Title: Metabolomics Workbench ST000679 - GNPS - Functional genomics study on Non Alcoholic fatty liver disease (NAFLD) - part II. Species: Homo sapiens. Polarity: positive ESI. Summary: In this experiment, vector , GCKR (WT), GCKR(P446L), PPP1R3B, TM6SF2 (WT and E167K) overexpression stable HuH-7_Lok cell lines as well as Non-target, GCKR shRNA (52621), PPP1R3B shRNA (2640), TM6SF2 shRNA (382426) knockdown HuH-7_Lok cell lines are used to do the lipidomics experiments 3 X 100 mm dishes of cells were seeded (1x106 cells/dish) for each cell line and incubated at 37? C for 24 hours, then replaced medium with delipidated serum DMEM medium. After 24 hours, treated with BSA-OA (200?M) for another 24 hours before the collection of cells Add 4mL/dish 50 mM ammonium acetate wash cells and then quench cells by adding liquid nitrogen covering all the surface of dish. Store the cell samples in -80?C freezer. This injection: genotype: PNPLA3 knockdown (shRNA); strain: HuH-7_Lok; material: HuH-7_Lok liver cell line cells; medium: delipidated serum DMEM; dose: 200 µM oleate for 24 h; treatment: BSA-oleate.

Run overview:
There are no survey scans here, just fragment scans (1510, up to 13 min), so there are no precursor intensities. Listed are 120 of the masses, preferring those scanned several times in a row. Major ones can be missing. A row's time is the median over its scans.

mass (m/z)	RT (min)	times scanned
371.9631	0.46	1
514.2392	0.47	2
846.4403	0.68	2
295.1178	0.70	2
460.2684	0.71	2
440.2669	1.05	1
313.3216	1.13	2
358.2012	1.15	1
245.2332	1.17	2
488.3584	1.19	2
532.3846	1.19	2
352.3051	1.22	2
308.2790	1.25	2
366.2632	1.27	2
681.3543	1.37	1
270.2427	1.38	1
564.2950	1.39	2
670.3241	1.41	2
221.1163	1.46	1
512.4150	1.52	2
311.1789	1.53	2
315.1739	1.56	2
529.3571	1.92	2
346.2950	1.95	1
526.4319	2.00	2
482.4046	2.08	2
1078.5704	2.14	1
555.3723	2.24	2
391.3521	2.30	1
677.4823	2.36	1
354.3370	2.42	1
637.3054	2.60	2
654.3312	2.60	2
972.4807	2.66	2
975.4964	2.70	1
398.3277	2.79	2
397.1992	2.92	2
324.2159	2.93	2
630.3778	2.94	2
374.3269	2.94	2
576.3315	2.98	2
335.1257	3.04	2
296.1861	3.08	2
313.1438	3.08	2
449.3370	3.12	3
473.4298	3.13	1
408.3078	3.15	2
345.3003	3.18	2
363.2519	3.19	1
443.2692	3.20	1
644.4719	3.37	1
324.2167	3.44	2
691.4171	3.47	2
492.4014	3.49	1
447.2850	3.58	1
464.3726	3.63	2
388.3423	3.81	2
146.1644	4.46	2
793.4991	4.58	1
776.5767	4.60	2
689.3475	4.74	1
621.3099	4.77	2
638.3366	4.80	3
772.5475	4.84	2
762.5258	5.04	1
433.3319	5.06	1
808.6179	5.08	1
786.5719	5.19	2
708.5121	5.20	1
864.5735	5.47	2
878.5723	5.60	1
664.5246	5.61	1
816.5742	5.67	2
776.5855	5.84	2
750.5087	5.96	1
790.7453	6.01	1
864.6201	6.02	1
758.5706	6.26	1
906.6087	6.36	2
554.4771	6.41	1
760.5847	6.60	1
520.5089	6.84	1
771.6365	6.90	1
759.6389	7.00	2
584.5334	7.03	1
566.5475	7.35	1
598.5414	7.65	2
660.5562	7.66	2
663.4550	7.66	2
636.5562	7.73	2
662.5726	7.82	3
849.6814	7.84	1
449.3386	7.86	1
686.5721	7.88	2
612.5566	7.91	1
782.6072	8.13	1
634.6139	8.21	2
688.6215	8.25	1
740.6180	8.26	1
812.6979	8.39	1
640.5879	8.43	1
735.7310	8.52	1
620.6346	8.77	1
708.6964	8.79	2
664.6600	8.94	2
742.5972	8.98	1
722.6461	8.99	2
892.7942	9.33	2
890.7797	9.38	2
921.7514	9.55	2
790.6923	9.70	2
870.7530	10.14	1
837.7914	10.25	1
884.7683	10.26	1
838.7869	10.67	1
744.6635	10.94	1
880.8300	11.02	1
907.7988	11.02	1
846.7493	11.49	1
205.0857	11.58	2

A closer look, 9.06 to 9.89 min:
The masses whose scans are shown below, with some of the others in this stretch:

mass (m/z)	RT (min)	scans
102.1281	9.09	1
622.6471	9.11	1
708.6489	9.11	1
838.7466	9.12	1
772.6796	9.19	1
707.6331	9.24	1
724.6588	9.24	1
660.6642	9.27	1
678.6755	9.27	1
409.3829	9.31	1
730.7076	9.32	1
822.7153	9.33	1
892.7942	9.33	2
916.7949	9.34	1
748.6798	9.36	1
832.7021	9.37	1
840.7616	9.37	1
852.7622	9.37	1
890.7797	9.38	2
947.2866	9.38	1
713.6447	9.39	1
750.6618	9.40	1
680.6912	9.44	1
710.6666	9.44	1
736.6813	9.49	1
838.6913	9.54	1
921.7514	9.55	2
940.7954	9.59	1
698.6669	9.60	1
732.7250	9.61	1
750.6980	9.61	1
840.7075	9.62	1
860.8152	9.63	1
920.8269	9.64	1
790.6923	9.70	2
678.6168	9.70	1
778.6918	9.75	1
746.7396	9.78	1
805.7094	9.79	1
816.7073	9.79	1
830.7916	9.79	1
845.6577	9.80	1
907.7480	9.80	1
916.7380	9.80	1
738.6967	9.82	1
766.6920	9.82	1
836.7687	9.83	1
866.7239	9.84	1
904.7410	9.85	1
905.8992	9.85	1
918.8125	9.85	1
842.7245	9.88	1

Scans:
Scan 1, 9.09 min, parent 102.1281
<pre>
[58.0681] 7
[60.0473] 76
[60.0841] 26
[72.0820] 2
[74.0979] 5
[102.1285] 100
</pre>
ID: Best ion formula, uncertain: C6H16N+.

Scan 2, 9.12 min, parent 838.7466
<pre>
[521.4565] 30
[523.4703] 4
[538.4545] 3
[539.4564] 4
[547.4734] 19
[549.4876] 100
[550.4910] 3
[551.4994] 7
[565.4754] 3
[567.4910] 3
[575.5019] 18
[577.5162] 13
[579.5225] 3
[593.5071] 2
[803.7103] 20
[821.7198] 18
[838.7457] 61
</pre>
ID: Ion C51H100NO7+, likely [M+NH4]+ of C51H96O7; structure open. Estimated probability 0.94. Class: Glycerolipids.
Annotated peaks:
  838.7457 = C51H100NO7+ (precursor)
  821.7198 = C51H97O7+ (loss of NH3)
  803.7103 = C51H95O6+ (loss of H2O + NH3)
  577.5162 = C37H69O4+
  549.4876 = C35H65O4+
  521.4565 = C33H61O4+

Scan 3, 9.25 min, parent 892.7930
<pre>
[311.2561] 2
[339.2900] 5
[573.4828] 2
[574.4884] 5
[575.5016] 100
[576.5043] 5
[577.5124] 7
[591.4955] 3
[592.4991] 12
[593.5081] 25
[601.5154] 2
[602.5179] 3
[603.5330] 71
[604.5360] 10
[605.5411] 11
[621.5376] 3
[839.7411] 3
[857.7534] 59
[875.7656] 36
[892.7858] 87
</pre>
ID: Losses from the precursor: NH3 to 875.7656, H2O + NH3 to 857.7534.

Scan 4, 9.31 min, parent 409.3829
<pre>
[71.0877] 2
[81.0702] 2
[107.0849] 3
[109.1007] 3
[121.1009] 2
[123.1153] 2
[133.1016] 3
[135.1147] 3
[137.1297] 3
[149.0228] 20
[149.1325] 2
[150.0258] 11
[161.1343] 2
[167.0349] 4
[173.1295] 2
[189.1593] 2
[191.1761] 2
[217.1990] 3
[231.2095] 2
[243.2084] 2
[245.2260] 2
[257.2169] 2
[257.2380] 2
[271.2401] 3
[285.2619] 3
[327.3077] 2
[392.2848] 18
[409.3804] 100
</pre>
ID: Best ion formula, uncertain: C30H49+. The call may need more than this one scan.

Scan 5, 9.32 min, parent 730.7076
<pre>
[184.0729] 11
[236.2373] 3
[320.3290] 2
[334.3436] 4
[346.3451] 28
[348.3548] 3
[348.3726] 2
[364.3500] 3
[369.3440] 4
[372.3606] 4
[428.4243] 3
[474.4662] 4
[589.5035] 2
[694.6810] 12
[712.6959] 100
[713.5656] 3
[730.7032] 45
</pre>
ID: Candidate ion formulas, none certain: C48H92NO3+ 0.96. The first would be C48H91NO3 as [M+H]+. Under C48H92NO3+: fragment formulas: 712.6959 C48H90NO2+, 346.3451 C24H44N+. Losses from the precursor: H2O to 712.6959.

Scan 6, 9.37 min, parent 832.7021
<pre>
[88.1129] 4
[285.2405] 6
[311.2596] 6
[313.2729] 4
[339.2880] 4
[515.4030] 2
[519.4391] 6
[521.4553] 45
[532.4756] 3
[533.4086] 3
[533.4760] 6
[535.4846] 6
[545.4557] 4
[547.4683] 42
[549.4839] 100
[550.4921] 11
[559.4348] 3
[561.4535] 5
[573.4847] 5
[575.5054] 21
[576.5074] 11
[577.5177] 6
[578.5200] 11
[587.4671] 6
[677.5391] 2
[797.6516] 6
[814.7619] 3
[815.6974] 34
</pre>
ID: Best ion formula, uncertain: C51H94NO7+.

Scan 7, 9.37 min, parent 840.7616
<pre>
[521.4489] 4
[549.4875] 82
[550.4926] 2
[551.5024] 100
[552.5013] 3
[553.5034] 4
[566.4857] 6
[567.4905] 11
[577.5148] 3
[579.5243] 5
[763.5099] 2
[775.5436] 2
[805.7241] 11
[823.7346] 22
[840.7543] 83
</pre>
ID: Losses from the precursor: NH3 to 823.7346, H2O + NH3 to 805.7241.

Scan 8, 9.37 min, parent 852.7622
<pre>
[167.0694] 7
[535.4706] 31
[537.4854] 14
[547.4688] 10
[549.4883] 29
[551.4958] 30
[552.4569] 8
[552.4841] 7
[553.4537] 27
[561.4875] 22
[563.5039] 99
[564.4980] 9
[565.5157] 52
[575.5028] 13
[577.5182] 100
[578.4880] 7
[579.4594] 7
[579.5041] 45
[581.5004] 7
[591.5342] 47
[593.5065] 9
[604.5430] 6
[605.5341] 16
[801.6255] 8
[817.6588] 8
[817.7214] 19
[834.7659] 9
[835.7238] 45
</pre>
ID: Best ion formula, uncertain: C52H102NO7+.
Annotated peaks:
  605.5341 = C35H73O7+
  591.5342 = C38H71O4+
  577.5182 = C37H69O4+
  565.5157 = C36H69O4+
  564.4980 = C35H66NO4+
  563.5039 = C36H67O4+
  549.4883 = C35H65O4+
  537.4854 = C34H65O4+
  535.4706 = C34H63O4+
  167.0694 = C9H11O3+

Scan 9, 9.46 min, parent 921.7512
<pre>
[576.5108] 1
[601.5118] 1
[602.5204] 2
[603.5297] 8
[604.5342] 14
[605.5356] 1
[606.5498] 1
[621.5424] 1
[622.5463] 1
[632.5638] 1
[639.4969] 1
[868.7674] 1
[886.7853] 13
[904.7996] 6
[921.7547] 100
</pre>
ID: Ion formula C57H102NaO7+; adduct and structure open. This ion alone may not settle the call.

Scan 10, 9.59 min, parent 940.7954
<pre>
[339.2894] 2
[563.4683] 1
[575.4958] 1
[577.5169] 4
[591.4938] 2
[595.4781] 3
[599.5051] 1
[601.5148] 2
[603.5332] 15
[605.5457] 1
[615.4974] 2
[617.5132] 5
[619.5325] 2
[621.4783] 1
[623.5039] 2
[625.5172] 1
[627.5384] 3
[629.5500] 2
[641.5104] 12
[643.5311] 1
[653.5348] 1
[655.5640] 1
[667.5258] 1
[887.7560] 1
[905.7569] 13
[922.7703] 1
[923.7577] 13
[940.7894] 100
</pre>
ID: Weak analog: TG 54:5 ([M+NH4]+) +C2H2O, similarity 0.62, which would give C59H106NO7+. Losses from the precursor: H2O + NH3 to 905.7569.

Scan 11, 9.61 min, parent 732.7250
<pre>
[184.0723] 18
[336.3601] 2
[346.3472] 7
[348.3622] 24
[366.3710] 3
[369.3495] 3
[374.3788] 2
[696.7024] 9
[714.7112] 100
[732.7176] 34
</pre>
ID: A weak lead: Cer 48:2;O2, C48H93NO3, [M+H]+. Estimated probability 0.54.
Annotated peaks:
  732.7176 = C48H94NO3+ (precursor)
  714.7112 = C48H92NO2+ (loss of H2O)
  696.7024 = C48H90NO+ (loss of 2 H2O)
  348.3622 = C24H46N+
  346.3472 = C24H44N+

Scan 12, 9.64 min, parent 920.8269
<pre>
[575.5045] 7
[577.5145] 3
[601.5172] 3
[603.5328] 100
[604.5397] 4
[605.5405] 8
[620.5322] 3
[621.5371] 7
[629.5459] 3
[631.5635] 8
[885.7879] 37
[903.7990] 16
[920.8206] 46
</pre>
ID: Best ion formula, uncertain: C57H110NO7+.
Annotated peaks:
  920.8206 = C57H110NO7+ (precursor)
  903.7990 = C57H107O7+ (loss of NH3)
  885.7879 = C57H105O6+ (loss of H2O + NH3)
  631.5635 = C41H75O4+
  603.5328 = C39H71O4+
  575.5045 = C37H67O4+

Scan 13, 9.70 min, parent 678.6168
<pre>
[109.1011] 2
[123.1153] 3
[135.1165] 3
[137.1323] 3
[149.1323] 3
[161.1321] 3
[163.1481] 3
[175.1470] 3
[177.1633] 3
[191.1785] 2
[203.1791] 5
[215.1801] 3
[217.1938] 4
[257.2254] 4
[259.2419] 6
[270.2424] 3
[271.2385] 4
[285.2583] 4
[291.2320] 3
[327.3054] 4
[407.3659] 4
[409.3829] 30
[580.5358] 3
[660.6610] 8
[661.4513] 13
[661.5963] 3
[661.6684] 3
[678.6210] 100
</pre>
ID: Best ion formula, uncertain: C46H80NO2+. Estimated probability 0.78.
Annotated peaks:
  678.6210 = C46H80NO2+ (precursor)
  409.3829 = C30H49+
  407.3659 = C30H47+
  327.3054 = C24H39+
  291.2320 = C19H31O2+
  285.2583 = C21H33+
  270.2424 = C16H32NO2+
  259.2419 = C19H31+
  257.2254 = C19H29+
  217.1938 = C16H25+
  215.1801 = C16H23+
  203.1791 = C15H23+
  191.1785 = C14H23+
  177.1633 = C13H21+
  163.1481 = C12H19+
  161.1321 = C12H17+
  149.1323 = C11H17+
  137.1323 = C10H17+
  135.1165 = C10H15+
  109.1011 = C8H13+

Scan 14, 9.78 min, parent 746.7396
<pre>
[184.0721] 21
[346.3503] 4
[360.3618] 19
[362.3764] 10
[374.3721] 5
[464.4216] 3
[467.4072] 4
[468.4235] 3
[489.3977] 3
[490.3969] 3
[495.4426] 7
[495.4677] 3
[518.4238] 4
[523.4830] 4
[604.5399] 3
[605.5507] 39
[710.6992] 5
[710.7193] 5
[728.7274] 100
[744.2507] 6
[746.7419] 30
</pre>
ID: Probably Cer 49:2;O2, C49H95NO3, as [M+H]+. Estimated probability 0.71.
Annotated peaks:
  746.7419 = C49H96NO3+ (precursor)
  728.7274 = C49H94NO2+ (loss of H2O)
  710.7193 = C49H92NO+ (loss of 2 H2O)
  362.3764 = C25H48N+
  360.3618 = C25H46N+

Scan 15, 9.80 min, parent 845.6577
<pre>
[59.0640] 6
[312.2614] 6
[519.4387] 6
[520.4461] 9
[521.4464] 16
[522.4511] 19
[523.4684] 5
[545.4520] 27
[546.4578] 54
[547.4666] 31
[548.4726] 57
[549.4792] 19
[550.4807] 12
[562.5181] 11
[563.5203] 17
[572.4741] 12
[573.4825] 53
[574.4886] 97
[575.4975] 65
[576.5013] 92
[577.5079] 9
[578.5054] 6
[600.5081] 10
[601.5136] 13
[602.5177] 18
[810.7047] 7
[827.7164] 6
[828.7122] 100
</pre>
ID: Best ion formula, uncertain: C53H90NaO6+. This ion alone may not settle the call.

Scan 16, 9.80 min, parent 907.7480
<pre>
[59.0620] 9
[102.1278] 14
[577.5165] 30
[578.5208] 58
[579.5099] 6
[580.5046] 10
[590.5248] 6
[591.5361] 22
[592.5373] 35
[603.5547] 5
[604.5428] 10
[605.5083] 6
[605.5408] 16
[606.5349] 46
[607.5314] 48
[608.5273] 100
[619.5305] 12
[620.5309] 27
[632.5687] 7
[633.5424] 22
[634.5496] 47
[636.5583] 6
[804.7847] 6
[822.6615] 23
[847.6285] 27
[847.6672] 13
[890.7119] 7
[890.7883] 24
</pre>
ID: Best ion formula, uncertain: C57H99N2O6+. This ion alone may not settle the call. Estimated probability 0.79.
Annotated peaks:
  847.6672 = C54H89NO6+•
  822.6615 = C52H88NO6+ (loss of C5H11N)
  636.5583 = C39H74NO5+
  634.5496 = C40H74O5+•
  633.5424 = C40H73O5+
  620.5309 = C41H68N2O2+•
  619.5305 = C39H71O5+
  608.5273 = C37H70NO5+
  607.5314 = C38H71O5+
  605.5408 = C41H69N2O+
  603.5547 = C36H75O6+
  591.5361 = C38H71O4+
  579.5099 = C35H67N2O4+
  578.5208 = C39H66N2O+•
  102.1278 = C6H16N+

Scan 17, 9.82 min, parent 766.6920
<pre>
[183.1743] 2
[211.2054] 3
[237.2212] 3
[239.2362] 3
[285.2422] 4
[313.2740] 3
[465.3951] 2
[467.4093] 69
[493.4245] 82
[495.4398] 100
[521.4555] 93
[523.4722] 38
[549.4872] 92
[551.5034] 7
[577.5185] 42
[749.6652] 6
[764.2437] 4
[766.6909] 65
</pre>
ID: Lipid: TG 44:1 (C47H88O6, [M+NH4]+). Only the total of carbons and double bonds is known.
Annotated peaks:
  766.6909 = C47H92NO6+ (precursor)
  749.6652 = C47H89O6+ (loss of NH3)
  577.5185 = C37H69O4+
  551.5034 = C35H67O4+
  549.4872 = C35H65O4+
  523.4722 = C33H63O4+
  521.4555 = C33H61O4+
  495.4398 = C31H59O4+
  493.4245 = C31H57O4+
  467.4093 = C29H55O4+

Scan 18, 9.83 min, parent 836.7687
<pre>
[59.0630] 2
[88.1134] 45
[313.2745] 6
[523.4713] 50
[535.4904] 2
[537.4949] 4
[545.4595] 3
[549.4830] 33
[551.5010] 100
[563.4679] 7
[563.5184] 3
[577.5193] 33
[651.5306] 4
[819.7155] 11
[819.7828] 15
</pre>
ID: Formula only (level 4): ion C52H102NO6+; adduct uncertain.
Annotated peaks:
  577.5193 = C37H69O4+
  551.5010 = C35H67O4+
  523.4713 = C33H63O4+
  313.2745 = C19H37O3+

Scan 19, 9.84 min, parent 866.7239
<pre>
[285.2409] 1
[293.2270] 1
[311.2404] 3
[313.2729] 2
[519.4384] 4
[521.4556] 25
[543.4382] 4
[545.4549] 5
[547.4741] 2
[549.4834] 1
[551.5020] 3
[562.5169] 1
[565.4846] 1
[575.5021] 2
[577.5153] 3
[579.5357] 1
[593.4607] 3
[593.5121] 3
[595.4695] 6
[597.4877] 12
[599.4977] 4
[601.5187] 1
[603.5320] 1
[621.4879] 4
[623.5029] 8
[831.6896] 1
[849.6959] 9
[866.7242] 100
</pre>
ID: Lipid: TG 52:7 (C55H92O6, [M+NH4]+).
Annotated peaks:
  866.7242 = C55H96NO6+ (precursor)
  849.6959 = C55H93O6+ (loss of NH3)
  831.6896 = C55H91O5+ (loss of H2O + NH3)
  623.5029 = C41H67O4+
  621.4879 = C41H65O4+
  601.5187 = C39H69O4+
  597.4877 = C39H65O4+
  595.4695 = C39H63O4+
  593.5121 = C37H69O5+
  579.5357 = C37H71O4+
  575.5021 = C37H67O4+
  565.4846 = C35H65O5+
  562.5169 = C36H68NO3+
  551.5020 = C35H67O4+
  547.4741 = C35H63O4+
  545.4549 = C35H61O4+
  543.4382 = C35H59O4+
  521.4556 = C33H61O4+
  519.4384 = C33H59O4+
  313.2729 = C19H37O3+

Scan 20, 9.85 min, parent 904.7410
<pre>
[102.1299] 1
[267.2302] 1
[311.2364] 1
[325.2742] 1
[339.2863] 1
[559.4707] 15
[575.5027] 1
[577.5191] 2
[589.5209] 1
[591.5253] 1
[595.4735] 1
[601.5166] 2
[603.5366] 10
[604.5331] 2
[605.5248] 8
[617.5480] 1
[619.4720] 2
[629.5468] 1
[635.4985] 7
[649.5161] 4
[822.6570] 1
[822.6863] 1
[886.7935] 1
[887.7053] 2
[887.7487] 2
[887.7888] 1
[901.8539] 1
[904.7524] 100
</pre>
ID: [M+NH4]+ of TG 55:9, C58H94O6 (rule-based lipid annotation).
Annotated peaks:
  822.6570 = C52H88NO6+ (loss of C6H10)
  649.5161 = C43H69O4+
  619.4720 = C41H63O4+
  604.5331 = C38H70NO4+
  603.5366 = C39H71O4+
  601.5166 = C39H69O4+
  595.4735 = C39H63O4+
  589.5209 = C38H69O4+
  577.5191 = C37H69O4+
  575.5027 = C37H67O4+
  559.4707 = C36H63O4+
  325.2742 = C20H37O3+
  311.2364 = C22H31O+

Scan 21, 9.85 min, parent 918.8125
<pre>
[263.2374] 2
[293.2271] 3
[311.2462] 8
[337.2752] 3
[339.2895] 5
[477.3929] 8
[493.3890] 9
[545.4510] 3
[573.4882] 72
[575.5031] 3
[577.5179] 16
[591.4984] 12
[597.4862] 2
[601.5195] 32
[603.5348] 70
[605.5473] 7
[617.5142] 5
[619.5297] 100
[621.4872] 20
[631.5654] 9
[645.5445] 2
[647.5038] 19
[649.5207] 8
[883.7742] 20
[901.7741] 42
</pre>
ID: Ion formula C57H108NO7+; adduct and structure open. Estimated probability 0.99. Class: Glycerolipids.
Annotated peaks:
  883.7742 = C57H103O6+ (loss of H2O + NH3)
  631.5654 = C41H75O4+
  619.5297 = C39H71O5+
  617.5142 = C39H69O5+
  605.5473 = C39H73O4+
  603.5348 = C39H71O4+
  601.5195 = C39H69O4+
  591.4984 = C37H67O5+
  577.5179 = C37H69O4+
  573.4882 = C37H65O4+
  493.3890 = C30H53O5+
  477.3929 = C30H53O4+
  339.2895 = C21H39O3+

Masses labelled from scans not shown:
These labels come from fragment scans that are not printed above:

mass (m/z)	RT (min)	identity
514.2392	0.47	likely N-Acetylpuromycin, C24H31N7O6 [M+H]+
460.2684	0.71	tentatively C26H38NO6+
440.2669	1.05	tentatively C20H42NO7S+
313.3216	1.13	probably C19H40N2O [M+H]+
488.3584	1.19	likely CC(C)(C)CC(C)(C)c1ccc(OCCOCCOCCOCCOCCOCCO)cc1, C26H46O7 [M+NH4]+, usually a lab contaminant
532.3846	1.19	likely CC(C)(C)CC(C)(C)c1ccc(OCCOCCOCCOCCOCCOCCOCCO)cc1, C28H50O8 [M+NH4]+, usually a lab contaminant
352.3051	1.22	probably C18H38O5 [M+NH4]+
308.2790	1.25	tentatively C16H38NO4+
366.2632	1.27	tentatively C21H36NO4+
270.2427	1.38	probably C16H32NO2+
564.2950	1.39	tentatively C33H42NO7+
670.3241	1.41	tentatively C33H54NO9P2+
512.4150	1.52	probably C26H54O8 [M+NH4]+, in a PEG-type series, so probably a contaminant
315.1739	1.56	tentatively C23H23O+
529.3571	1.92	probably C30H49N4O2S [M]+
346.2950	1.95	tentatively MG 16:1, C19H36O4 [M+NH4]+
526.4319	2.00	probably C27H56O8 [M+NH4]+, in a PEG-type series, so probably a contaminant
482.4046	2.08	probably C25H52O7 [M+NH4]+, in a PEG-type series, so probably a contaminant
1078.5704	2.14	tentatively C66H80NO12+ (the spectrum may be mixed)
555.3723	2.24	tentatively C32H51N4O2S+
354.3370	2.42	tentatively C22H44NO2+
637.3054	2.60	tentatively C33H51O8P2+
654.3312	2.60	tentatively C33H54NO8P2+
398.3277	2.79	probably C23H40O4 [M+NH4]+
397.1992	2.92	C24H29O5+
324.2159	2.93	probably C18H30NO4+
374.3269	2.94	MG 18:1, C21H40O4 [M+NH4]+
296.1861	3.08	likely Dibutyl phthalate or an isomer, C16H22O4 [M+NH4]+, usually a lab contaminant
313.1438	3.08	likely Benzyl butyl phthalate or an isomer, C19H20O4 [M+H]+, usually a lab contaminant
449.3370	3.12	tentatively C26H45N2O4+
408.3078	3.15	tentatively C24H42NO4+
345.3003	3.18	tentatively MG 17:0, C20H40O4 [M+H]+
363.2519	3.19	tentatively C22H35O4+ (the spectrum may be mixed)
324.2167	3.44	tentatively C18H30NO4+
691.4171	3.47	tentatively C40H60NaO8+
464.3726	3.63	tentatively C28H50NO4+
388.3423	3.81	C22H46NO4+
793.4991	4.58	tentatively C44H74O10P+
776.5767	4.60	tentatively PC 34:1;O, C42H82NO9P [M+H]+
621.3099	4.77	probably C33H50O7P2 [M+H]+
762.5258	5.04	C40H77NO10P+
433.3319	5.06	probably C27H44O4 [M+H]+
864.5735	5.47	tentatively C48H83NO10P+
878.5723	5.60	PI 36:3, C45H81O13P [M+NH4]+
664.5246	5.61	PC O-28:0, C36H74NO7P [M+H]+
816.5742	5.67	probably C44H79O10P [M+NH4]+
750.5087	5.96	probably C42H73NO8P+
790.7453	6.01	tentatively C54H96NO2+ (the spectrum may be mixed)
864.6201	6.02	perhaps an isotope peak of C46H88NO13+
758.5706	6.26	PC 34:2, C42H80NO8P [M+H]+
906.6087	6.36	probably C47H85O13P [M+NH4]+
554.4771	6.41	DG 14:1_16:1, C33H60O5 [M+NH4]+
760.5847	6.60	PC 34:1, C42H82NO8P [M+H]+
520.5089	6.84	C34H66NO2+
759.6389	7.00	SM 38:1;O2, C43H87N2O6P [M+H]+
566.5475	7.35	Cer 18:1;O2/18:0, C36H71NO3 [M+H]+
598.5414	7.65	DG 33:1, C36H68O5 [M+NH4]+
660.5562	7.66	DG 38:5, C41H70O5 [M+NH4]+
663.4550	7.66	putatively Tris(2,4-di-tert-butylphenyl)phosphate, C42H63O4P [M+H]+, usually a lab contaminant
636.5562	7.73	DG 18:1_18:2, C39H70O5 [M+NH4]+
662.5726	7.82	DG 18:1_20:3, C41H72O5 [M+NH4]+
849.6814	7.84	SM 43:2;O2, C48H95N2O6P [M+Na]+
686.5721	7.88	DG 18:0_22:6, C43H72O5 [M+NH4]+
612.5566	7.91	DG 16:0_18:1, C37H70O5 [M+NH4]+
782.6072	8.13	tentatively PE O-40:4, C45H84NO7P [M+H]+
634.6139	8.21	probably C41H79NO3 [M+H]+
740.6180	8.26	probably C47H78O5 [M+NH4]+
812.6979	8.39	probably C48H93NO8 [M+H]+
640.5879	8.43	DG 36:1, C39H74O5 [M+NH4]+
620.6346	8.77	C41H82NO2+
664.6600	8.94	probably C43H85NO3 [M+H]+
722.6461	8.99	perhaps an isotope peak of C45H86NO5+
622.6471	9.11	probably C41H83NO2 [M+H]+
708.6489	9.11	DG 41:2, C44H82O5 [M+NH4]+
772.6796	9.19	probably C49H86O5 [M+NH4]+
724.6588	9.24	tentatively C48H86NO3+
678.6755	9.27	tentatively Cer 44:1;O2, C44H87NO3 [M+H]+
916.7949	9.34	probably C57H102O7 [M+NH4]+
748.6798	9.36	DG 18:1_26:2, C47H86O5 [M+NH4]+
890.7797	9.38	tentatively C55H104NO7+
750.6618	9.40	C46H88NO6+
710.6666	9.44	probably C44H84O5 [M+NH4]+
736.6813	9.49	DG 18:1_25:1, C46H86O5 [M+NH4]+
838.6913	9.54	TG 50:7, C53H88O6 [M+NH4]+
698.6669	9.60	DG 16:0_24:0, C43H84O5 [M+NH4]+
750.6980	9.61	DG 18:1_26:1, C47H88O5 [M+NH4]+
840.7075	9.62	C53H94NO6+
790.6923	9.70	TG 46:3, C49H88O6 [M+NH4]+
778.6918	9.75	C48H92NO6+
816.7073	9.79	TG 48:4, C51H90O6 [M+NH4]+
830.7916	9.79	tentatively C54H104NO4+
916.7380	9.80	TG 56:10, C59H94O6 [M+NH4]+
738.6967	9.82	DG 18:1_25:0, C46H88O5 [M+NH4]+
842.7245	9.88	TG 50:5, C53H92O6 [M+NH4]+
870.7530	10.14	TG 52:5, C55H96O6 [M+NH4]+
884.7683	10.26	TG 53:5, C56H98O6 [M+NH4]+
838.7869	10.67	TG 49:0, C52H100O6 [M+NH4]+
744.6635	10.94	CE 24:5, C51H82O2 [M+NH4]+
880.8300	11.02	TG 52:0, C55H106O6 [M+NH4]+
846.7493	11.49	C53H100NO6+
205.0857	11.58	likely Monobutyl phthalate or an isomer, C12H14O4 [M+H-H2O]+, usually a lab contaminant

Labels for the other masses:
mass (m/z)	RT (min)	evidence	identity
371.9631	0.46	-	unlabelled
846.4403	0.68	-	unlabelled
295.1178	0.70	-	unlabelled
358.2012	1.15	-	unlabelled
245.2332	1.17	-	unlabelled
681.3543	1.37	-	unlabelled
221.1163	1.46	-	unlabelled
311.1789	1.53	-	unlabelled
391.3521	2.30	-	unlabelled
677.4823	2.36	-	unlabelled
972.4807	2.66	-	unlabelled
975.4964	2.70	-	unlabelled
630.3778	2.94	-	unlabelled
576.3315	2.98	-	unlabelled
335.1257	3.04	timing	probably [M+Na]+ of the molecule that gives 313.1438 (likely Benzyl butyl phthalate or an isomer), usually a lab contaminant
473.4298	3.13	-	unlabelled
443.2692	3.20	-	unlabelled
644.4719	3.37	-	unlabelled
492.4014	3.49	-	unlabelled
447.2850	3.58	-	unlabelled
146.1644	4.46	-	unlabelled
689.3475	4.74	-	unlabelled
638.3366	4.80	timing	probably [M+NH4]+ of the molecule that gives 621.3099 (C33H50O7P2)
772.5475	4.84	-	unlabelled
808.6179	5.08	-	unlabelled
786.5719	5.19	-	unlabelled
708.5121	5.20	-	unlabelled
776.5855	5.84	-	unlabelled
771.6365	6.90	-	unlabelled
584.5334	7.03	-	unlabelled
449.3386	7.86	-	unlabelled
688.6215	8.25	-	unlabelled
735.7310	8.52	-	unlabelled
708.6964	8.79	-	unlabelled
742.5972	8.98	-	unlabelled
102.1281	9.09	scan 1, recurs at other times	tentatively C6H16N+ (perhaps background, or a peak's tail)
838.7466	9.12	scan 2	probably C51H96O7 [M+NH4]+
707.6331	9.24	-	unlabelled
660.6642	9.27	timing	probably [M+H-H2O]+ of the molecule that gives 678.6755 (tentatively Cer 44:1;O2)
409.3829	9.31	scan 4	tentatively C30H49+
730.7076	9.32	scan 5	unlabelled
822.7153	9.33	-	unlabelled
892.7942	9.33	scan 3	unlabelled
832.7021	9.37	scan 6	tentatively C51H94NO7+
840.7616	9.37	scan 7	unlabelled
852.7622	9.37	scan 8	tentatively C52H102NO7+
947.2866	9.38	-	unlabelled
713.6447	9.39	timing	probably [M+H-H2O]+ of the molecule that gives 748.6798 (DG 18:1_26:2)
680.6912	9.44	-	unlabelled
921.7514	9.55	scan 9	probably C57H102NaO7+
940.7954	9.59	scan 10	unlabelled
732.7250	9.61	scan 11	tentatively Cer 48:2;O2, C48H93NO3 [M+H]+
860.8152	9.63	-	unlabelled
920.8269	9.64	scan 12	tentatively C57H110NO7+
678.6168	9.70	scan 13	tentatively C46H80NO2+
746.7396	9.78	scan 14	likely Cer 49:2;O2, C49H95NO3 [M+H]+
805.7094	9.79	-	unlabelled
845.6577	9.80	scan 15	tentatively C53H90NaO6+
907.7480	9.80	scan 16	tentatively C57H99N2O6+
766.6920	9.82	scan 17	TG 44:1, C47H88O6 [M+NH4]+
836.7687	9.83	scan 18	C52H102NO6+
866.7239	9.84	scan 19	TG 52:7, C55H92O6 [M+NH4]+
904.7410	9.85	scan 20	TG 55:9, C58H94O6 [M+NH4]+
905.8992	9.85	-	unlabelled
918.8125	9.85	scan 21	C57H108NO7+
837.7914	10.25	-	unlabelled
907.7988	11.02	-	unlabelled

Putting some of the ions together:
- At 3.08 min, 2 masses probably come from one molecule, likely Benzyl butyl phthalate or an isomer (C19H20O4), usually a lab contaminant: 313.1438 [M+H]+ and 335.1257 [M+Na]+.
- At 4.77 min, 2 masses probably come from one molecule, C33H50O7P2: 621.3099 [M+H]+ and 638.3366 [M+NH4]+.
- At 9.27 min, 2 masses probably come from one molecule, tentatively Cer 44:1;O2 (C44H87NO3): 678.6755 [M+H]+ and 660.6642 [M+H-H2O]+.
- At 9.36 min, 2 masses probably come from one molecule, DG 18:1_26:2 (C47H86O5): 748.6798 [M+NH4]+ and 713.6447 [M+H-H2O]+.